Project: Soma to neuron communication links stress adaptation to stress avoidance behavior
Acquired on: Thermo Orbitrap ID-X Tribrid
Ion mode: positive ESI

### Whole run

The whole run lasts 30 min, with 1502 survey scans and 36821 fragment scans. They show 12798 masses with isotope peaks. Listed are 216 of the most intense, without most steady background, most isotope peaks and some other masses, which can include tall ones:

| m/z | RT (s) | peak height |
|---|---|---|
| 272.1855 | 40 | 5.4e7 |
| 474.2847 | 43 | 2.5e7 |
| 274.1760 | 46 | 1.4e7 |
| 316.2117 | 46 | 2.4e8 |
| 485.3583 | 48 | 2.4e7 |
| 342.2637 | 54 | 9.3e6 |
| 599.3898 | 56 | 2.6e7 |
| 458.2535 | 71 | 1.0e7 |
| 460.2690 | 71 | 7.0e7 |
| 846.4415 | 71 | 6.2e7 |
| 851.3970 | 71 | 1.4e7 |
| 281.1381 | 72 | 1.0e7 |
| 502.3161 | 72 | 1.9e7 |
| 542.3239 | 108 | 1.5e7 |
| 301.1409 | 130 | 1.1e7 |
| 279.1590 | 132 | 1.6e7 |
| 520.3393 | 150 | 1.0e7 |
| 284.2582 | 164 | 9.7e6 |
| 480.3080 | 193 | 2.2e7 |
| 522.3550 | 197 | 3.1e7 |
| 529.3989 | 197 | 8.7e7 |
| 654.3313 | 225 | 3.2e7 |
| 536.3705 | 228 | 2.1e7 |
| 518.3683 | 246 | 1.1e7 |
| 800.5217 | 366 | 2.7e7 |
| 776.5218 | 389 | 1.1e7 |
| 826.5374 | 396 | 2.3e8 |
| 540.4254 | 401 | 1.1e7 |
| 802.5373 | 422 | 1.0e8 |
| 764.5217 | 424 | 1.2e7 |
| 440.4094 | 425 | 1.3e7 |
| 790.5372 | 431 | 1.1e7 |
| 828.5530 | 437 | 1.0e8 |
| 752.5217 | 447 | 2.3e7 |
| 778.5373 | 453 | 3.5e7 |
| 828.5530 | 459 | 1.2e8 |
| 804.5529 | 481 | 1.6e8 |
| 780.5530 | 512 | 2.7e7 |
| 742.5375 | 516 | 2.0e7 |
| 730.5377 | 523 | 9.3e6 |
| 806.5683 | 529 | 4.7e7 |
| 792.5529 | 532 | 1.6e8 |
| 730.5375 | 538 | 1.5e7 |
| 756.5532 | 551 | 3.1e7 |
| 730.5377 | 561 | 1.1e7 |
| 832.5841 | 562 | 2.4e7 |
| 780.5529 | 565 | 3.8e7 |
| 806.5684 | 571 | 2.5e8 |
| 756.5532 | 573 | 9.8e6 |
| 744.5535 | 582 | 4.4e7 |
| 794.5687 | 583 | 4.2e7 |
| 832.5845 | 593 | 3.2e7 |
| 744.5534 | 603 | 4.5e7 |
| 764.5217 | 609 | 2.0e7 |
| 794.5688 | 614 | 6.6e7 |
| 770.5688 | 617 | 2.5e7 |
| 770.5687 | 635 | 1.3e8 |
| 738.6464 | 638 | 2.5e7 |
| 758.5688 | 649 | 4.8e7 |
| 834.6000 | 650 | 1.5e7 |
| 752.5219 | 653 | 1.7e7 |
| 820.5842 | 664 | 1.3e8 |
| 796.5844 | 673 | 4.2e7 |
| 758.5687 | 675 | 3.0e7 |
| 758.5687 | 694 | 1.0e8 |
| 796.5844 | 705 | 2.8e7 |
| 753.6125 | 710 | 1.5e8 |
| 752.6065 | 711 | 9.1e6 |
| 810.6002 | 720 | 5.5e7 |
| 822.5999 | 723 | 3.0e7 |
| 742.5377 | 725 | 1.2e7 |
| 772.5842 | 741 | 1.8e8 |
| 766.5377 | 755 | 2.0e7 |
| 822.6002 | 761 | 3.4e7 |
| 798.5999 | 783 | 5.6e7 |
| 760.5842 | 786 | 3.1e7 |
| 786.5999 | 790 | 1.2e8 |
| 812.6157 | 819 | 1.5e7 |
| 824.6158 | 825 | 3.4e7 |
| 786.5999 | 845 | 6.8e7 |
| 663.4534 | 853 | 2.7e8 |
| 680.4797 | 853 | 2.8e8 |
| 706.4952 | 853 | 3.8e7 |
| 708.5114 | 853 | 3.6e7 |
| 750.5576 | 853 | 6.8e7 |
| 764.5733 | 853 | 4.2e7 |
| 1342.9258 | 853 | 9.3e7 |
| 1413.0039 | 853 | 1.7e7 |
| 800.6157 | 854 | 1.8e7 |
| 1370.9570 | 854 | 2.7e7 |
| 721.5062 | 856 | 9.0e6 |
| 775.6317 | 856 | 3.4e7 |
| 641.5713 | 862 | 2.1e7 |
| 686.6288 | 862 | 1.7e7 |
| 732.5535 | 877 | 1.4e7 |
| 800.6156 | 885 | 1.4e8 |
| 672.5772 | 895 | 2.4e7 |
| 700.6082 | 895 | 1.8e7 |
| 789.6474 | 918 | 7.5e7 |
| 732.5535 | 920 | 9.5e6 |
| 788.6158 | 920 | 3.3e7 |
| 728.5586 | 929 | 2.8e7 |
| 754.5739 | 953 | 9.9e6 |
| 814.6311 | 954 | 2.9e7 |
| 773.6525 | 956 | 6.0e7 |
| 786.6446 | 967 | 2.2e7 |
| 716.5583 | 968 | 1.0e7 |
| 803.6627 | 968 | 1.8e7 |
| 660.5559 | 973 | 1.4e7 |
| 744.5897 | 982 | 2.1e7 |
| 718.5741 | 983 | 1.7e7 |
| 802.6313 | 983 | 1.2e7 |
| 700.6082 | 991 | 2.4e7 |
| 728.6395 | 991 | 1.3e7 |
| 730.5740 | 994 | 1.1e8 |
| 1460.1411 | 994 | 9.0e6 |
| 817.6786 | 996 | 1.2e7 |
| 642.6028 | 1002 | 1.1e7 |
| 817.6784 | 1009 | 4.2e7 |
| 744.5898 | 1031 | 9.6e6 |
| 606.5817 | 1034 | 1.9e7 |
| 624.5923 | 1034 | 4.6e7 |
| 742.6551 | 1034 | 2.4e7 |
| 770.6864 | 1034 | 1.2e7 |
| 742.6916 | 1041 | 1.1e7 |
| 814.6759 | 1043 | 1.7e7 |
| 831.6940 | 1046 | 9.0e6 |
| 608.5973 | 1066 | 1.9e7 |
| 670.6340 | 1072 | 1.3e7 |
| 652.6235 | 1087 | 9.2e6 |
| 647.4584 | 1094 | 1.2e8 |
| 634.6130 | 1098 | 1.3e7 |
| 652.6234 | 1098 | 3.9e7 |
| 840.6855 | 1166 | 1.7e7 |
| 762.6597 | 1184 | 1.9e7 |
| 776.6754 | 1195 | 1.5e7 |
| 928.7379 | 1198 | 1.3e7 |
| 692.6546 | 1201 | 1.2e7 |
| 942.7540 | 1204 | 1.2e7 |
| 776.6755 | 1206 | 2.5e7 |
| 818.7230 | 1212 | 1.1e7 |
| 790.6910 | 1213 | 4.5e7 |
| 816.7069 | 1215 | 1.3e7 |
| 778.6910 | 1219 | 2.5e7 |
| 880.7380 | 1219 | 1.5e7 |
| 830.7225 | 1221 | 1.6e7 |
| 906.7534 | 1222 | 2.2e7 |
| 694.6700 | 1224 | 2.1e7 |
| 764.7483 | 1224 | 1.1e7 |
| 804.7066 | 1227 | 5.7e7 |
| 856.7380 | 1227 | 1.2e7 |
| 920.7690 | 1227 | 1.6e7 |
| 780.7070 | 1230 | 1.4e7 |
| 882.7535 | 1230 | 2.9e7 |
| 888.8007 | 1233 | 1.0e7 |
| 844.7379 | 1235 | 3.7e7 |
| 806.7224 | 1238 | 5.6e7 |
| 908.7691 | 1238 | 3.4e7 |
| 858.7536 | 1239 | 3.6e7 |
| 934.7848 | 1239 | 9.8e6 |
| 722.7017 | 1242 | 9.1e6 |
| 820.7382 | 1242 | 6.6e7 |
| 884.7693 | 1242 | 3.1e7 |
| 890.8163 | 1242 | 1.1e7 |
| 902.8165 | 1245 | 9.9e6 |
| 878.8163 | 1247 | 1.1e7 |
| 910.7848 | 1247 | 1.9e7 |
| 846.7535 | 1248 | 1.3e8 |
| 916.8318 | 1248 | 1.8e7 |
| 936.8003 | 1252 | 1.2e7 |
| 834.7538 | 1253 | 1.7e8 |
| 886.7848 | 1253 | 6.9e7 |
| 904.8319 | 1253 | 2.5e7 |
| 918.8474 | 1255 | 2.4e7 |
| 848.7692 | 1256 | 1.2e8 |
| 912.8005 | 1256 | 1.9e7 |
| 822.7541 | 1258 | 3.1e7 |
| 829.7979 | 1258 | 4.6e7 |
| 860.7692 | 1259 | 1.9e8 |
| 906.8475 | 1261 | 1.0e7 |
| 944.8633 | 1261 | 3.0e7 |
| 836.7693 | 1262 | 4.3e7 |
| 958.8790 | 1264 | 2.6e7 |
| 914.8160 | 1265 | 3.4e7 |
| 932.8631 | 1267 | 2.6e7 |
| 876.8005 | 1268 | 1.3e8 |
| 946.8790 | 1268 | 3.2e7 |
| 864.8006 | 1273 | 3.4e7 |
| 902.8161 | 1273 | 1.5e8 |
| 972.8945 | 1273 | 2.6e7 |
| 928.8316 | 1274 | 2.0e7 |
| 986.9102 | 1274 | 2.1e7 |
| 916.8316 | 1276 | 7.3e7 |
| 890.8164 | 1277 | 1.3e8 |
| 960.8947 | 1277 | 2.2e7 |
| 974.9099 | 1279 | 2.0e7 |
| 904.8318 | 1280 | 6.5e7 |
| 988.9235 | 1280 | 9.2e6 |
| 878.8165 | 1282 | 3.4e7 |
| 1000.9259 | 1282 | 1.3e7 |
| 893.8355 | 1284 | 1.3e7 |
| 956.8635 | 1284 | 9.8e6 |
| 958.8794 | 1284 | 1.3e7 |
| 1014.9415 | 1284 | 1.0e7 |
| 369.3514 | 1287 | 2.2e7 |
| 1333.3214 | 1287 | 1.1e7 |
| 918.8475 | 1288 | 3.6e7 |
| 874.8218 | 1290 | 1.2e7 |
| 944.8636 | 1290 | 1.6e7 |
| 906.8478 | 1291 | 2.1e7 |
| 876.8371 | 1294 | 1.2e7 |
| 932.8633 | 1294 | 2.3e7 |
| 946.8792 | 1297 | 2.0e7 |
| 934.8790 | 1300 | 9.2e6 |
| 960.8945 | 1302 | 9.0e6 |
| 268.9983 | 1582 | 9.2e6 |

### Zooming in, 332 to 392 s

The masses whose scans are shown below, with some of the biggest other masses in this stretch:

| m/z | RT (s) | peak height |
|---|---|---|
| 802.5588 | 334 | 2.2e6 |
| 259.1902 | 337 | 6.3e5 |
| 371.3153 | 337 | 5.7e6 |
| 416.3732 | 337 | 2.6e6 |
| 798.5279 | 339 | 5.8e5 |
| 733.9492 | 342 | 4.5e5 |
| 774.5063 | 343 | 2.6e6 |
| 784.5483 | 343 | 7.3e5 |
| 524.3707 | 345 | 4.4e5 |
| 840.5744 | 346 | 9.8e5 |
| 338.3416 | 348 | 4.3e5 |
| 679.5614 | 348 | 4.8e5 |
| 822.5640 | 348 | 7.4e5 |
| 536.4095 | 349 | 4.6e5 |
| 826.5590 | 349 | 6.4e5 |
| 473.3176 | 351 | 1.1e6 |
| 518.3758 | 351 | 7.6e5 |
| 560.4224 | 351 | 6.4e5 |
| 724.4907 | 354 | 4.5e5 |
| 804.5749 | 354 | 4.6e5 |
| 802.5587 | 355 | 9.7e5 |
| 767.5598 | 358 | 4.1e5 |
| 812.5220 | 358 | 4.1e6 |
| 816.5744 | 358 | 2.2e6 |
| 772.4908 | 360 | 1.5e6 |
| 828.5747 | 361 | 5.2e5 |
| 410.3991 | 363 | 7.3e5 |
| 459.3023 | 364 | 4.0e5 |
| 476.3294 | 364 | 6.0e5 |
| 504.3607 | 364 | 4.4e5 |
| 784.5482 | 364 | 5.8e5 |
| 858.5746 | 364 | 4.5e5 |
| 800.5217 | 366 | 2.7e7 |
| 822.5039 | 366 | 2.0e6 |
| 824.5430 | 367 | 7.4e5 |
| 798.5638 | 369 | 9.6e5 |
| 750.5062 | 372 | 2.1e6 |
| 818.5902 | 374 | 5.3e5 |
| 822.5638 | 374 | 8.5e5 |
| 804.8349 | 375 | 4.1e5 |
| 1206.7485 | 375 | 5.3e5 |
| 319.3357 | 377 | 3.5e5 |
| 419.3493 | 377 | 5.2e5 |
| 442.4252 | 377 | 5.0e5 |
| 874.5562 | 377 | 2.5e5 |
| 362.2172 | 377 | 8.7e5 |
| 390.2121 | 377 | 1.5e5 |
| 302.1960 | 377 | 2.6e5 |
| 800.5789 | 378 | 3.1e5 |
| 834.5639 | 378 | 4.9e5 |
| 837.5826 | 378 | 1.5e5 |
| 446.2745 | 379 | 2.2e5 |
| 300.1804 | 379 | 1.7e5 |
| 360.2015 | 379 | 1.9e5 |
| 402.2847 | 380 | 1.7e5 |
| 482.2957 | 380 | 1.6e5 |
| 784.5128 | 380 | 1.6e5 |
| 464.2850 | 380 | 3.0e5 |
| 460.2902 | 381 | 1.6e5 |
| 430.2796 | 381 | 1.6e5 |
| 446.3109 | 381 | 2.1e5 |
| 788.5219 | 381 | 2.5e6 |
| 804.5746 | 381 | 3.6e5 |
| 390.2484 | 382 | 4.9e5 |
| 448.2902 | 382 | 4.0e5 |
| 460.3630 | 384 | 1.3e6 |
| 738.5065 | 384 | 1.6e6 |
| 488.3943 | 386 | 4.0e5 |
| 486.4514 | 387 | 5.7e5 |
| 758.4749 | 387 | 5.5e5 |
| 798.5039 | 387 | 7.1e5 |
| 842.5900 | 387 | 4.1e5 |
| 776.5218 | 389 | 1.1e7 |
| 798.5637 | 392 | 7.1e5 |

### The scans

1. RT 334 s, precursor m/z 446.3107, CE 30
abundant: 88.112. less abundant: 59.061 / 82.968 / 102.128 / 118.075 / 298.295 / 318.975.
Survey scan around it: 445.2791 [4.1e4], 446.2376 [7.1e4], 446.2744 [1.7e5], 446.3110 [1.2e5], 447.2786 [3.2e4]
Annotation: Fragments with one fitting formula: 102.128 C6H16N+, 88.112 C5H14N+, 59.061 C2H7N2+. No formula scored well. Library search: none. The spectrum may be mixed.

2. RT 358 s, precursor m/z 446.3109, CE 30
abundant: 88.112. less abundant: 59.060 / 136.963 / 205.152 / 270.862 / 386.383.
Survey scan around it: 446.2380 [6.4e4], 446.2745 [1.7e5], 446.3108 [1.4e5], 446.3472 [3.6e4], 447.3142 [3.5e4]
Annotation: Fragments with one fitting formula: 88.112 C5H14N+, 59.060 C2H7N2+. No formula scored well. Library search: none. The spectrum may be mixed.

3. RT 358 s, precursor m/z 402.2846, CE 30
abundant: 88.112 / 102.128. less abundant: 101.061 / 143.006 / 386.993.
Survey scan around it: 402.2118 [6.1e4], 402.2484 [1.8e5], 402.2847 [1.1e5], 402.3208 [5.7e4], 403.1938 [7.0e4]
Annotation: Best ion formula, uncertain: C21H40NO6+. A better scan would help confirm this. (p = 0.77) The spectrum may be mixed.
Assigned peaks: 88.112: C5H14N+ | 102.128: C6H16N+

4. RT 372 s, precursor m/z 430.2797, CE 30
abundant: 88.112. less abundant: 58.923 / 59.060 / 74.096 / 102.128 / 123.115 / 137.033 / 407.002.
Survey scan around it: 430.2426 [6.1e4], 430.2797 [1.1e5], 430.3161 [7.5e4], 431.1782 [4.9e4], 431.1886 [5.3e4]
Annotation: Fragments with one fitting formula: 102.128 C6H16N+, 88.112 C5H14N+, 74.096 C4H12N+, 59.060 C2H7N2+. No formula scored well. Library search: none. The spectrum may be mixed.

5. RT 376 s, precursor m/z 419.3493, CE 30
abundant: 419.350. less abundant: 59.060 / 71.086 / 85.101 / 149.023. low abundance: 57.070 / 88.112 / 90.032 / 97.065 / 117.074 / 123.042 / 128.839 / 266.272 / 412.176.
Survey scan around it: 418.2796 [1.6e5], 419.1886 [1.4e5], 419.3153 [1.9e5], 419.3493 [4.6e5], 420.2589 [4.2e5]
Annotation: Tentative formulas, best first: C23H43N6O+, score 0.53. The first would be C23H42N6O as [M+H]+. Under C23H43N6O+: assigned product ions: 97.065 C6H9O+, 88.112 C5H14N+, 85.101 C6H13+, 71.086 C5H11+, 59.060 C2H7N2+, 57.070 C4H9+. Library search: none. The spectrum may be mixed.

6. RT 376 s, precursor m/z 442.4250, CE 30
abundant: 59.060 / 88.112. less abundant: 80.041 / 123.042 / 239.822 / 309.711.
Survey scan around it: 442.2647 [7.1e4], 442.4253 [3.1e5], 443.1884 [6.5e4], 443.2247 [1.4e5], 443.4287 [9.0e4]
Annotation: Best ion formula, uncertain: C27H56NO3+. Some main peaks are unassigned, so the spectrum may be mixed. The spectrum may be mixed.

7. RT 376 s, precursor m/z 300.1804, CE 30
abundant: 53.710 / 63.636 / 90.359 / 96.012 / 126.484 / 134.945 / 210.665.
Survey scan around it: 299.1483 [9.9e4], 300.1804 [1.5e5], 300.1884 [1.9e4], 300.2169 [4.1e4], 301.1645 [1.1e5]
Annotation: Best ion formula, uncertain: C15H26NO5+. A better scan would help confirm this. Some main peaks are unassigned, so the spectrum may be mixed.

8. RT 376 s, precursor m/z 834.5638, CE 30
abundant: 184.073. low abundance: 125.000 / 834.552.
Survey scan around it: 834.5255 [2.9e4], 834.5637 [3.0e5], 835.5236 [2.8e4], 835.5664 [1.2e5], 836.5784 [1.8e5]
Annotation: Best ion formula, uncertain: C47H81NO9P+. (p = 0.68).
Assigned peaks: 184.073: C5H15NO4P+

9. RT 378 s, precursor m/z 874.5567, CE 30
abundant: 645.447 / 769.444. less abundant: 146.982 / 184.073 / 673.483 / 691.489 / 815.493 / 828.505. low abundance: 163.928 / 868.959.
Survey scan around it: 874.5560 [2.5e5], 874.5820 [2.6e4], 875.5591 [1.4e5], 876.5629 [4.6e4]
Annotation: The ion is C47H82NNaO10P+. This ion alone may not settle the call. (p = 0.97).
Assigned peaks: 146.982: C2H5NaO4P+

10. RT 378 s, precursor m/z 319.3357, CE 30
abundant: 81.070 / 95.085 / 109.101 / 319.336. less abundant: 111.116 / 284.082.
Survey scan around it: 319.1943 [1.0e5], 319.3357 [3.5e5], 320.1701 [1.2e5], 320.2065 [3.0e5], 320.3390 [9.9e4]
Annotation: Best ion formula, uncertain: C23H43+. (p = 0.79).
Assigned peaks: 81.070: C6H9+ | 95.085: C7H11+ | 109.101: C8H13+ | 111.116: C8H15+ | 319.336: precursor

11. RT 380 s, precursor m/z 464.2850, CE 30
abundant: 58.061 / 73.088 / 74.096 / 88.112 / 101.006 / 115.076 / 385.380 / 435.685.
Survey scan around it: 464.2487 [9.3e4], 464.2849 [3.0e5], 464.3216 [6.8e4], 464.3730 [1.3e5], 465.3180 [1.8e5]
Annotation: Best ion formula, uncertain: C22H42NO9+. This ion alone may not settle the call. (p = 0.65) The spectrum may be mixed.
Assigned peaks: 74.096: C4H12N+ | 88.112: C5H14N+ | 115.076: C6H11O2+

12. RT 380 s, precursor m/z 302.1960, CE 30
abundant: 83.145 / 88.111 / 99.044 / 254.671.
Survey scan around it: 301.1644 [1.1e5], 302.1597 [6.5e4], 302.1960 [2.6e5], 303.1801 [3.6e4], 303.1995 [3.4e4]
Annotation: The ion is C15H28NO5+. (p = 0.98).
Assigned peaks: 88.111: C5H14N+ | 99.044: C5H7O2+

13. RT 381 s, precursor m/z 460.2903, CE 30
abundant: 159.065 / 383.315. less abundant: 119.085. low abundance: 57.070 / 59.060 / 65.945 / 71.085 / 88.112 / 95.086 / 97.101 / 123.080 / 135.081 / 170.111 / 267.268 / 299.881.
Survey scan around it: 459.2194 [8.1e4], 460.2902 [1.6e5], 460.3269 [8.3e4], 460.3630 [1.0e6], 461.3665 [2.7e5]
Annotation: Best ion formula, uncertain: C23H42NO8+. The call may need more than this one scan. (p = 0.70) The spectrum may be mixed.
Assigned peaks: 71.085: C5H11+ | 95.086: C7H11+ | 119.085: C9H11+ | 123.080: C8H11O+ | 159.065: C7H11O4+ | 267.268: C18H35O+

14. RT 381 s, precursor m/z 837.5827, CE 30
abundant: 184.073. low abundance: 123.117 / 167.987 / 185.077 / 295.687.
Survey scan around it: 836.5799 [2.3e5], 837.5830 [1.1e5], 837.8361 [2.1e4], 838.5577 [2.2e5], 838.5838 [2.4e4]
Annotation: Best ion formula, uncertain: C47H83NO9P+.

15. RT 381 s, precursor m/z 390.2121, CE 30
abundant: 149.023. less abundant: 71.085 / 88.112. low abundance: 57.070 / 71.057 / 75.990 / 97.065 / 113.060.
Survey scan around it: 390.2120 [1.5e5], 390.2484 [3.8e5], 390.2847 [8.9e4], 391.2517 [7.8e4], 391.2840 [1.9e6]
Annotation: Fragments with one fitting formula: 97.065 C6H9O+, 88.112 C5H14N+, 71.085 C5H11+, 57.070 C4H9+. No formula scored well. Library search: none. The spectrum may be mixed.

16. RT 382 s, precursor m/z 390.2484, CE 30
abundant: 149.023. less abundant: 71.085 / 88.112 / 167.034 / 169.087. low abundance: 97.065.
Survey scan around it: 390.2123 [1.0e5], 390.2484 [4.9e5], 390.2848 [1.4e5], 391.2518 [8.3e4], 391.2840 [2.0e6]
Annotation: Fragments with one fitting formula: 97.065 C6H9O+, 88.112 C5H14N+, 71.085 C5H11+. No formula scored well. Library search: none.

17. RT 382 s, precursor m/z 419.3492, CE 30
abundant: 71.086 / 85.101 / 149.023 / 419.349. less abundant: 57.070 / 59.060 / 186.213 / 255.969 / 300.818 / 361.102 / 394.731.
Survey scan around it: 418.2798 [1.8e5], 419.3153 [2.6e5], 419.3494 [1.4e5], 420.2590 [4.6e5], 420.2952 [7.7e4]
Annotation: Fragments with one fitting formula: 85.101 C6H13+, 71.086 C5H11+, 59.060 C2H7N2+, 57.070 C4H9+. Tentative formulas, best first: C25H48NaO3+, score 0.10. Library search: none. The spectrum may be mixed.

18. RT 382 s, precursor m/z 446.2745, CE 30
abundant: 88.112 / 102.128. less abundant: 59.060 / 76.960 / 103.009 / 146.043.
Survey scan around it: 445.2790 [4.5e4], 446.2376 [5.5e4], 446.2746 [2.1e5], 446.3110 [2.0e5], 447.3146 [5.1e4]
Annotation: Fragments with one fitting formula: 102.128 C6H16N+, 88.112 C5H14N+, 59.060 C2H7N2+. No formula scored well. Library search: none. The spectrum may be mixed.

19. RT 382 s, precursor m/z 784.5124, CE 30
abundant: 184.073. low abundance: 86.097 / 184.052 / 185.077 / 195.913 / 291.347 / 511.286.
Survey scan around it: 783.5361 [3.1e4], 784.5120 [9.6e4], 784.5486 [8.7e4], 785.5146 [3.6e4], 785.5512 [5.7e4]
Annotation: Tentatively the lipid PC 34:5;O2 (C42H74NO10P, [M+H]+). (p = 0.62) The spectrum may be mixed.
Assigned peaks: 184.073: C5H15NO4P+

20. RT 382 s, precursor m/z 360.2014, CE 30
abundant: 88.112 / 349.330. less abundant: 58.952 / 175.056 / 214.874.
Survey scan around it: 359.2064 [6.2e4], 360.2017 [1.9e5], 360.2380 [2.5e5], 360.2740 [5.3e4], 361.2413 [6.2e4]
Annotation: Best ion formula, uncertain: C17H30NO7+. This ion alone may not settle the call. The spectrum may be mixed.

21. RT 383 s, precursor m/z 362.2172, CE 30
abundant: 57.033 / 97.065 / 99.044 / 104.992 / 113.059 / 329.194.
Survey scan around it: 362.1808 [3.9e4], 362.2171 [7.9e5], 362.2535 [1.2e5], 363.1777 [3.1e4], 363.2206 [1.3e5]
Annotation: Best ion formula, uncertain: C17H32NO7+. (p = 0.71).
Chance of each structure for C17H28O7 [M+NH4]+: 0.16 [6-oxo-6-(2-prop-2-enoyloxyethoxy)hexyl] 6-hydroxyhexanoate, C=CC(=O)OCCOC(=O)CCCCCOC(=O)CCCCCO | 0.84 other
Assigned peaks: 57.033: C3H5O+ | 97.065: C6H9O+ | 99.044: C5H7O2+ | 113.059: C6H9O2+

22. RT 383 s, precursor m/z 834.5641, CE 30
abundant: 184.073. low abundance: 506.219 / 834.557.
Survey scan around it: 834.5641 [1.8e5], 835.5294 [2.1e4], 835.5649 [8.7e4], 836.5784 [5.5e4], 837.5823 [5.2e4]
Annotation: Tentatively the lipid PS 41:5 (C47H82NO10P, [M+H-H2O]+). (p = 0.62).
Assigned peaks: 184.073: C5H15NO4P+ | 834.557: precursor

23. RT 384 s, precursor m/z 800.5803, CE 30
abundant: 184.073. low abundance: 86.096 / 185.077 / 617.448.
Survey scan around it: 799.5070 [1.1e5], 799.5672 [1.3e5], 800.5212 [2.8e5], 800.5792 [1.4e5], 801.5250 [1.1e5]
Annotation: Probably PC 36:3;O, C44H82NO9P, as [M+H]+. (p = 0.87) The spectrum may be mixed.
Assigned peaks: 184.073: C5H15NO4P+

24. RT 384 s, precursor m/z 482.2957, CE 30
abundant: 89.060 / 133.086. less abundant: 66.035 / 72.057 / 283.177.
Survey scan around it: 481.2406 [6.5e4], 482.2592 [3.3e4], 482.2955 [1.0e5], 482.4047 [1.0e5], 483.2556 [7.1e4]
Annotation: The ion is C22H44NO10+. A better scan would help confirm this. (p = 0.95) The spectrum may be mixed.
Assigned peaks: 89.060: C4H9O2+ | 133.086: C6H13O3+

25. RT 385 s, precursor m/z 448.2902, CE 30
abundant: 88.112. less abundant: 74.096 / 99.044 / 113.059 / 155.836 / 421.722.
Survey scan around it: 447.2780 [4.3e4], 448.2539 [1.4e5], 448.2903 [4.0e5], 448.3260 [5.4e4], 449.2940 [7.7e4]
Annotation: Best ion formula, uncertain: C22H42NO8+. (p = 0.51).
Assigned peaks: 74.096: C4H12N+ | 88.112: C5H14N+ | 99.044: C5H7O2+ | 113.059: C6H9O2+

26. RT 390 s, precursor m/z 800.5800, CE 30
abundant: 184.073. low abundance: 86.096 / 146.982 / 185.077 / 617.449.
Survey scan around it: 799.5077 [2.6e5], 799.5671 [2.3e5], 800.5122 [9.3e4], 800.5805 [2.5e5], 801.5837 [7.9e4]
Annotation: Best ion formula, uncertain: C44H83NO9P+. (p = 0.88). Class: Glycerophospholipids.
Assigned peaks: 86.096: C5H12N+ | 184.073: C5H15NO4P+

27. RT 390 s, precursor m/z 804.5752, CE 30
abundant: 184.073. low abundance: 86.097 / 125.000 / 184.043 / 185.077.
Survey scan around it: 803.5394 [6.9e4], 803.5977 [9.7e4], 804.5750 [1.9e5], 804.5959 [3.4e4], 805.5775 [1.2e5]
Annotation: Best ion formula, uncertain: C43H83NO10P+. (p = 0.63).
Assigned peaks: 184.073: C5H15NO4P+

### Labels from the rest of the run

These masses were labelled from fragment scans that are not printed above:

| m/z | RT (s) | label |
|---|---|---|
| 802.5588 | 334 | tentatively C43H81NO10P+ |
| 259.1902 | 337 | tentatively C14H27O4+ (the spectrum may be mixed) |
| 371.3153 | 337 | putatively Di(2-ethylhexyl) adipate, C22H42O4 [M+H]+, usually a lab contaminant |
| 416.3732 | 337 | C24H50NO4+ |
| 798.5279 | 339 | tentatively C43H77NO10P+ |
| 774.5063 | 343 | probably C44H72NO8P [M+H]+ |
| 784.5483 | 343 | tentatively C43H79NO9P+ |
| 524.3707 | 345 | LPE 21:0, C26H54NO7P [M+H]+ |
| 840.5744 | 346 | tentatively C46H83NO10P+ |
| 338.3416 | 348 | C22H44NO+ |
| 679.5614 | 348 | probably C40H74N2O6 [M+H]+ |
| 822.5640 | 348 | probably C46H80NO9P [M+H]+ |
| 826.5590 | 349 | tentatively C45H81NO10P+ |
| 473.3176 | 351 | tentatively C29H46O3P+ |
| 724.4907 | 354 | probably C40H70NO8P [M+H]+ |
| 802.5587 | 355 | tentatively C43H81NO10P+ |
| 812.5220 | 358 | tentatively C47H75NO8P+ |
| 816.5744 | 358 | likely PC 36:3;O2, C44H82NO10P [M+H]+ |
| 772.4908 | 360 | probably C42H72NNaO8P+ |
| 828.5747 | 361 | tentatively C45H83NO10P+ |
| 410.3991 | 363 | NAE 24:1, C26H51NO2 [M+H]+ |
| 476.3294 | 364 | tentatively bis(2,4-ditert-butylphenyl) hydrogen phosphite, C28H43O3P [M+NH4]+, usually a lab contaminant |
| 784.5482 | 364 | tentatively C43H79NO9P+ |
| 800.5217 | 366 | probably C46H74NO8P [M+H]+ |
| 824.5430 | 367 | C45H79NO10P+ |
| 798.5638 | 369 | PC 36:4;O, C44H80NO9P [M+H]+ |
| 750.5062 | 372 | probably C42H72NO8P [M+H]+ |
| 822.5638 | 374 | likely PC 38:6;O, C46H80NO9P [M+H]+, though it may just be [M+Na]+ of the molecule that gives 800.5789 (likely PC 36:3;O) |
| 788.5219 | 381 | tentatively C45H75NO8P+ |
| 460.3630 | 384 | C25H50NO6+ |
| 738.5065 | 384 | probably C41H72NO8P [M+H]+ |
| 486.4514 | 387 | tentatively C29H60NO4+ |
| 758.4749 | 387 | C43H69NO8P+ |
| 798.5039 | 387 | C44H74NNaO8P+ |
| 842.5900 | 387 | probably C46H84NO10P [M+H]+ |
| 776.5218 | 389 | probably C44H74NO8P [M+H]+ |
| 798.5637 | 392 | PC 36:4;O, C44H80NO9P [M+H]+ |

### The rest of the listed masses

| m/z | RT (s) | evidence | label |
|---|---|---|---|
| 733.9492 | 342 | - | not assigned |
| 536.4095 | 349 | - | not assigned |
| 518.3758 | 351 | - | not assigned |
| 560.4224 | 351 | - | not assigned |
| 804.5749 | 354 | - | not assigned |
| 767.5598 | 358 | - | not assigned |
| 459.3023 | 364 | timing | probably [M+H]+ of the molecule that gives 476.3294 (C28H43O3P), usually a lab contaminant |
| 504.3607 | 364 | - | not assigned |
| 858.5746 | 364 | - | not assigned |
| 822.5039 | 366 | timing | probably [M+Na]+ of the molecule that gives 800.5217 (C46H74NO8P) |
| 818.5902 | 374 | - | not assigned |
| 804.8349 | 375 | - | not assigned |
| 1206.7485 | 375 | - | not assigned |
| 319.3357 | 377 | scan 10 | tentatively C23H43+ |
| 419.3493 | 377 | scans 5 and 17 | not assigned |
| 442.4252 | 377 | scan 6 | tentatively C27H56NO3+ (the spectrum may be mixed) |
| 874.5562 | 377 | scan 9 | probably C47H82NNaO10P+ |
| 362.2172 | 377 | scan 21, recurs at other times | tentatively C17H32NO7+ (perhaps background, or a peak's tail) |
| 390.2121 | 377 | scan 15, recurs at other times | not assigned (perhaps background, or a peak's tail) |
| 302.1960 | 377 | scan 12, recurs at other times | C15H28NO5+ (perhaps background, or a peak's tail) |
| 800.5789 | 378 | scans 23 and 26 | likely PC 36:3;O, C44H82NO9P [M+H]+ (the spectrum may be mixed) |
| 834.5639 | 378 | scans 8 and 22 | tentatively PS 41:5, C47H82NO10P [M+H-H2O]+ |
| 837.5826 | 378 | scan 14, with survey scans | probably an isotope peak of 836.5792 |
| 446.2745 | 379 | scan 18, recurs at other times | not assigned (perhaps background, or a peak's tail) |
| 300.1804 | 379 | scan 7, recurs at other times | tentatively C15H26NO5+ (the spectrum may be mixed) (perhaps background, or a peak's tail) |
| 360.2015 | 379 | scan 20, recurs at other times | tentatively C17H30NO7+ (the spectrum may be mixed) (perhaps background, or a peak's tail) |
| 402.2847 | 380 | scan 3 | tentatively C21H40NO6+ (the spectrum may be mixed) |
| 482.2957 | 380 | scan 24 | probably C22H44NO10+ (the spectrum may be mixed) |
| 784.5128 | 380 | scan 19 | tentatively PC 34:5;O2, C42H74NO10P [M+H]+ (the spectrum may be mixed) |
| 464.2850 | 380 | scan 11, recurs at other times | tentatively C22H42NO9+ (the spectrum may be mixed) (perhaps background, or a peak's tail) |
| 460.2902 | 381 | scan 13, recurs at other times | tentatively C23H42NO8+ (the spectrum may be mixed) (perhaps background, or a peak's tail) |
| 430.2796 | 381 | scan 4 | not assigned |
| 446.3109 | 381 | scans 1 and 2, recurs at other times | not assigned (perhaps background, or a peak's tail) |
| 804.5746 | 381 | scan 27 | tentatively C43H83NO10P+ |
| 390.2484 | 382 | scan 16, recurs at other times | not assigned (perhaps background, or a peak's tail) |
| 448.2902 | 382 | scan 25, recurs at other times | tentatively C22H42NO8+ (perhaps background, or a peak's tail) |
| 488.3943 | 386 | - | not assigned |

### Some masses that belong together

- At 364 s, 2 masses probably come from one molecule, tentatively bis(2,4-ditert-butylphenyl) hydrogen phosphite (C28H43O3P), usually a lab contaminant: 476.3294 [M+NH4]+ and 459.3023 [M+H]+.
- At 366 s, 2 masses probably come from one molecule, C46H74NO8P: 800.5217 [M+H]+ and 822.5039 [M+Na]+.